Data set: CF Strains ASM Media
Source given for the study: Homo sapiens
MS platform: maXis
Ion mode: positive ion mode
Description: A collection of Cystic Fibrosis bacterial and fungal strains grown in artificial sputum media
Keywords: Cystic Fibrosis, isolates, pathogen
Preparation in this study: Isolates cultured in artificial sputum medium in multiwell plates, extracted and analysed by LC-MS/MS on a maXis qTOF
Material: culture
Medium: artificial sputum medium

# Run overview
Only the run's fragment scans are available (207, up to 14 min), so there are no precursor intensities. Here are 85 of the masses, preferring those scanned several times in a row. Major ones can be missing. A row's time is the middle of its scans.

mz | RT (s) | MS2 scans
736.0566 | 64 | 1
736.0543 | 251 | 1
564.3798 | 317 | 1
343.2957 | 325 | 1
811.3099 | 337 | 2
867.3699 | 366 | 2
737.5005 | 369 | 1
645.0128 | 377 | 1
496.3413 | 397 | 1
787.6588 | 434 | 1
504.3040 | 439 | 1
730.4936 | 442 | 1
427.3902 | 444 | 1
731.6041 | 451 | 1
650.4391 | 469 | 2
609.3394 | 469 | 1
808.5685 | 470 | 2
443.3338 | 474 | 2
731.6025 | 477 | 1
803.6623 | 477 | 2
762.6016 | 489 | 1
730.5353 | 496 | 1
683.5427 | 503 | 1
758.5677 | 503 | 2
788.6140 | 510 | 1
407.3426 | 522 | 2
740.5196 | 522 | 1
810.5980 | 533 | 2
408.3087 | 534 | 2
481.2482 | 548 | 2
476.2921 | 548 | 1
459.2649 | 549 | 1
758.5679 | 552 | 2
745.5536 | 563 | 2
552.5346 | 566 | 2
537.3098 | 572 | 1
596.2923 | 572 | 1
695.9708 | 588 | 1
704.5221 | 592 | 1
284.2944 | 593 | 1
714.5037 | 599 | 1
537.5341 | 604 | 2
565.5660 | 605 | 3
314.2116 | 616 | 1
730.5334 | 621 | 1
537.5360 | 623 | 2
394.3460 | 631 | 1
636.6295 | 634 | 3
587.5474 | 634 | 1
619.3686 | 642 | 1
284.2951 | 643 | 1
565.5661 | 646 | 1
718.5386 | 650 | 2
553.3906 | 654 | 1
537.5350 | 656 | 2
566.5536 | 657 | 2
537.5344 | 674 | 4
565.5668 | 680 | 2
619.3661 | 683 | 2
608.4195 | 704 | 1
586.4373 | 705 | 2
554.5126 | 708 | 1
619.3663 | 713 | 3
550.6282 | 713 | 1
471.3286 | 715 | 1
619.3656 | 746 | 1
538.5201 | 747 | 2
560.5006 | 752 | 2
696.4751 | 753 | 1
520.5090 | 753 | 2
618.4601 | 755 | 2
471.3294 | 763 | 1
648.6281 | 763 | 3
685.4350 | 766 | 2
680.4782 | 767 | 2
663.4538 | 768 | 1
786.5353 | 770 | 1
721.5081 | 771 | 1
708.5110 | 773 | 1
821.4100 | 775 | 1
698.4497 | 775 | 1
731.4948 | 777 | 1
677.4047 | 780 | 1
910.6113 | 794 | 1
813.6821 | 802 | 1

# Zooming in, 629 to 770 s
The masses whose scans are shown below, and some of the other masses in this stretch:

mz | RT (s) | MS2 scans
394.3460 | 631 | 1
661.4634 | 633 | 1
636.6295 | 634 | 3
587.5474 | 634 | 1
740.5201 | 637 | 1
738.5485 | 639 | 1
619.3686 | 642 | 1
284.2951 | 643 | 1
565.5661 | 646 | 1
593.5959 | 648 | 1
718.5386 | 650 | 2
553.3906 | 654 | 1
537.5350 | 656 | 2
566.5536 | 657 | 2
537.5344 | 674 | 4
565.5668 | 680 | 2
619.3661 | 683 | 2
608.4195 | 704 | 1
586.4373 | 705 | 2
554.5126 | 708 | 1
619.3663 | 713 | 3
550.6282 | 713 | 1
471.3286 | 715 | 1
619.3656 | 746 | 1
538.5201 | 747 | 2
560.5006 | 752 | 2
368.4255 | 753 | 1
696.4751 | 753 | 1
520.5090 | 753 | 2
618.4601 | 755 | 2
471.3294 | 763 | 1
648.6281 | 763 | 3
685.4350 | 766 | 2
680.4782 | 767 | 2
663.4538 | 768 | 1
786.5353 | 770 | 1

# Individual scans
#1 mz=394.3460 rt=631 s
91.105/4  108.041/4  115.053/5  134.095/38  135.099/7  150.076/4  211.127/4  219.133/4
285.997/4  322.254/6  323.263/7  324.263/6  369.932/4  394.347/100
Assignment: Assigned product ions: 322.254 C23H32N+, 115.053 C9H7+. Tentative composition C28H44N+.

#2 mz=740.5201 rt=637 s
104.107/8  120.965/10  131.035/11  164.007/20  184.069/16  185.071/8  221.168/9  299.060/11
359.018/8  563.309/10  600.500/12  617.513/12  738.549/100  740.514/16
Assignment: Peaks explained: 617.513 C37H70NaO5+, 164.007 C2H8NNaO4P+, 104.107 C5H14NO+. Tentative composition C39H76NNaO8P+.

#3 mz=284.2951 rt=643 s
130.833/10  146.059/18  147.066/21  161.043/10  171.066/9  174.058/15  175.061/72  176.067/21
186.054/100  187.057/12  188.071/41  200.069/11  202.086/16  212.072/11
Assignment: Tentative composition C18H38NO+. Some main peaks are unassigned, so the spectrum may be mixed.

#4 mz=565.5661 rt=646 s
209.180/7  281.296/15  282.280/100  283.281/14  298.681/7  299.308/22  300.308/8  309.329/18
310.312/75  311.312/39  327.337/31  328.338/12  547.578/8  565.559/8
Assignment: [M+H]+ of C36H72N2O2; probably N-[2-(hexadecanoylamino)ethyl]octadecanamide, CCCCCCCCCCCCCCCCCC(=O)NCCNC(=O)CCCCCCCCCCCCCCC or a near isomer. (p = 0.74)

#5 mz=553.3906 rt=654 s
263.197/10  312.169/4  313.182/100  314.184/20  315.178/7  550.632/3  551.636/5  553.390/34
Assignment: Tentative composition C30H58NaO5S+. (p = 0.71).
Chance of each structure for C30H58O5S [M+Na]+: 37% Didodecyl 3,3'-sulphinylbispropionate, CCCCCCCCCCCCOC(=O)CC[S+]([O-])CCC(=O)OCCCCCCCCCCCC; 63% other

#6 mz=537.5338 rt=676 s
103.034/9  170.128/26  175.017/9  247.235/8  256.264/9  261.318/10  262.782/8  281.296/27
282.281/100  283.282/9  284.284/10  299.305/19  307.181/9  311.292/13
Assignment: Tentative composition C34H69N2O2+. This scan alone may not settle the call. (p = 0.80).
Chance of each structure for C34H68N2O2 [M+H]+: 15% N-[2-(hexadecanoylamino)ethyl]hexadecanamide, CCCCCCCCCCCCCCCC(=O)NCCNC(=O)CCCCCCCCCCCCCCC; 3% 2-hexyl-N-[2-(2-hexyldecanoylamino)ethyl]decanamide, CCCCCCCCC(CCCCCC)C(=O)NCCNC(=O)C(CCCCCC)CCCCCCCC; 82% other

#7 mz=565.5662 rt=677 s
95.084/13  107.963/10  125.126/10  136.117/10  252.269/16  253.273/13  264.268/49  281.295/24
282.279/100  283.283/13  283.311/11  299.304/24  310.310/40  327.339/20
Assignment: Fragment formulas: 310.310 C20H40NO+, 282.279 C18H36NO+, 281.295 C18H37N2+, 264.268 C18H34N+. Tentative composition C36H73N2O2+. (p = 0.61).
Chance of each structure for C36H72N2O2 [M+H]+: 20% N-[2-(hexadecanoylamino)ethyl]octadecanamide, CCCCCCCCCCCCCCCCCC(=O)NCCNC(=O)CCCCCCCCCCCCCCC; 5% N-[4-(hexadecanoylamino)butyl]hexadecanamide, CCCCCCCCCCCCCCCC(=O)NCCCCNC(=O)CCCCCCCCCCCCCCC; 75% other

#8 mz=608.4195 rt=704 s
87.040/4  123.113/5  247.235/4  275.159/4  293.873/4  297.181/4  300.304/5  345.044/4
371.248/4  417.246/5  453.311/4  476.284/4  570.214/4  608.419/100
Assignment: Tentative composition C38H55N3NaO2+. Another ion of the same compound would help confirm this.

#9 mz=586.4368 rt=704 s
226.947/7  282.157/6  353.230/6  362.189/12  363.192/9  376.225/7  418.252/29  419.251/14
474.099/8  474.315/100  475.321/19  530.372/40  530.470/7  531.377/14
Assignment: Mass differences fit C4H8 to 530.372. Tentative composition C38H56N3O2+. (p = 0.54)

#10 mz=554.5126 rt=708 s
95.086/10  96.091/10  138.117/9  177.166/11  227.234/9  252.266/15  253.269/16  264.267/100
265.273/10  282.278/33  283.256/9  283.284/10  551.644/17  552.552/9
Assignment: Fragments: 282.278 C18H36NO+, 264.267 C18H34N+, 95.086 C7H11+. Likely the lipid Cer 34:1;O3 (C34H67NO4, [M+H]+). (p = 0.74)

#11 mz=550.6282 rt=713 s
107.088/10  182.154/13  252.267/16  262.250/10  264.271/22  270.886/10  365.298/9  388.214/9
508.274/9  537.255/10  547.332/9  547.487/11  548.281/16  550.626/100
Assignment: Tentative composition C38H80N+.

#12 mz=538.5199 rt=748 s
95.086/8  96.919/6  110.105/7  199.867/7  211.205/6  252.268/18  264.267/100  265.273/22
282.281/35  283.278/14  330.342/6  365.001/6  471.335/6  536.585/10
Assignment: Assigned product ions: 282.281 C18H36NO+, 264.267 C18H34N+, 252.268 C17H34N+, 211.205 C14H27O+, 95.086 C7H11+. The fragments point to ceramide: Cer 18:1;O2/16:0, C34H67NO3, [M+H]+.

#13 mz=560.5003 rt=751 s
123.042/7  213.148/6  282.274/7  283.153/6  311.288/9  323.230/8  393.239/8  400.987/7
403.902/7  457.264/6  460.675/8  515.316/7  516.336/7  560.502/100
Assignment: Appears at about the same time as scan 12, and the two masses fit one molecule, C34H67NO3, as [M+H]+ there and [M+Na]+ here. The ion is then C34H67NNaO3+.

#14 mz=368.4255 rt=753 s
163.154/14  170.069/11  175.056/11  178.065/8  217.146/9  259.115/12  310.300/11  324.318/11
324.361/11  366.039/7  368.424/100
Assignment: Tentative composition C25H54N+.

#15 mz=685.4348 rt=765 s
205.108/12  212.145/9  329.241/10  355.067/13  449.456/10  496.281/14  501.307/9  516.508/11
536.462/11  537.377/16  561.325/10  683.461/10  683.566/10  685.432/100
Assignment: Tentative composition C42H63NaO4P+. Another ion of the same compound would help confirm this.

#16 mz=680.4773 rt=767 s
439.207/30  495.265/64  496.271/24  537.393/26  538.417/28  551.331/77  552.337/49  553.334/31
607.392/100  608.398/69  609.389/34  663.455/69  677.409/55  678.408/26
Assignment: Tentative composition C42H67NO4P+. (p = 0.84) Class: Organic phosphoric acids and derivatives. This scan alone may not settle the call.

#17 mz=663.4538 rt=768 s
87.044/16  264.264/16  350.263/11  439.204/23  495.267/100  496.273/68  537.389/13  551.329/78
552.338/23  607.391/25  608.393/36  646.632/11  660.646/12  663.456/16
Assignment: Tentative: Tris(2,4-di-tert-butylphenyl)phosphate (C42H63O4P, [M+H]+), CC(C)(C)c1ccc(OP(=O)(Oc2ccc(C(C)(C)C)cc2C(C)(C)C)Oc2ccc(C(C)(C)C)cc2C(C)(C)C)c(C(C)(C)C)c1, or a close isomer.

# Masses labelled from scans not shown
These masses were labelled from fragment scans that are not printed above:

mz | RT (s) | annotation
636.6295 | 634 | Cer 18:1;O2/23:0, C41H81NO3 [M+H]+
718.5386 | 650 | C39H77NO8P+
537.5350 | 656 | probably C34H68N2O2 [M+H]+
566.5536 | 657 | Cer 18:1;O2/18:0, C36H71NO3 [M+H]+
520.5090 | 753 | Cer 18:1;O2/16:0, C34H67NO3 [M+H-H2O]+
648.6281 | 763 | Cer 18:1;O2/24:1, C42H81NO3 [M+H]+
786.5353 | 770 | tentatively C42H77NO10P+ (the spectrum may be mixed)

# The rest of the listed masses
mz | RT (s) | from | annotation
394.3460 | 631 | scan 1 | tentatively C28H44N+
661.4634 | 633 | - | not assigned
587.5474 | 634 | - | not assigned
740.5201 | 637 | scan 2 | tentatively C39H76NNaO8P+
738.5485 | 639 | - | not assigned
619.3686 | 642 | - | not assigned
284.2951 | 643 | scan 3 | tentatively C18H38NO+ (the spectrum may be mixed)
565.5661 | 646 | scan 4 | likely N-[2-(hexadecanoylamino)ethyl]octadecanamide or an isomer, C36H72N2O2 [M+H]+, usually a lab contaminant
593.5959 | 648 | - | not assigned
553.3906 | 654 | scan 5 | tentatively C30H58NaO5S+
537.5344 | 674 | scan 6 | tentatively C34H69N2O2+
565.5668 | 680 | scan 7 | tentatively C36H73N2O2+
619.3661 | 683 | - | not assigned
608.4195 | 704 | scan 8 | tentatively C38H55N3NaO2+
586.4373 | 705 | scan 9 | tentatively C38H56N3O2+
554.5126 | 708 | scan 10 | likely Cer 34:1;O3, C34H67NO4 [M+H]+
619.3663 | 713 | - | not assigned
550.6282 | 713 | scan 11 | tentatively C38H80N+
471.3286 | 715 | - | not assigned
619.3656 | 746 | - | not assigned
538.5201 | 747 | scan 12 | Cer 18:1;O2/16:0, C34H67NO3 [M+H]+
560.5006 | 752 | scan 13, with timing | probably [M+Na]+ of the molecule that gives 538.5201 (Cer 18:1;O2/16:0)
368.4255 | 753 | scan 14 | tentatively C25H54N+
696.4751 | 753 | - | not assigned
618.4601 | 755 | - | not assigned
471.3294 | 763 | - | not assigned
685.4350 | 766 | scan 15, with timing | probably [M+Na]+ of the molecule that gives 663.4538 (tentatively Tris(2,4-di-tert-butylphenyl)phosphate or an isomer), usually a lab contaminant
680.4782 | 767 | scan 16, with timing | probably [M+NH4]+ of the molecule that gives 663.4538 (tentatively Tris(2,4-di-tert-butylphenyl)phosphate or an isomer), usually a lab contaminant
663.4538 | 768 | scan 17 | tentatively Tris(2,4-di-tert-butylphenyl)phosphate or an isomer, C42H63O4P [M+H]+, usually a lab contaminant

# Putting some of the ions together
- At 747 s, 2 masses probably come from one molecule, Cer 18:1;O2/16:0 (C34H67NO3): 538.5201 [M+H]+ and 560.5006 [M+Na]+.
- At 768 s, 3 masses probably come from one molecule, tentatively Tris(2,4-di-tert-butylphenyl)phosphate or an isomer (C42H63O4P), usually a lab contaminant: 663.4538 [M+H]+, 685.4350 [M+Na]+ and 680.4782 [M+NH4]+.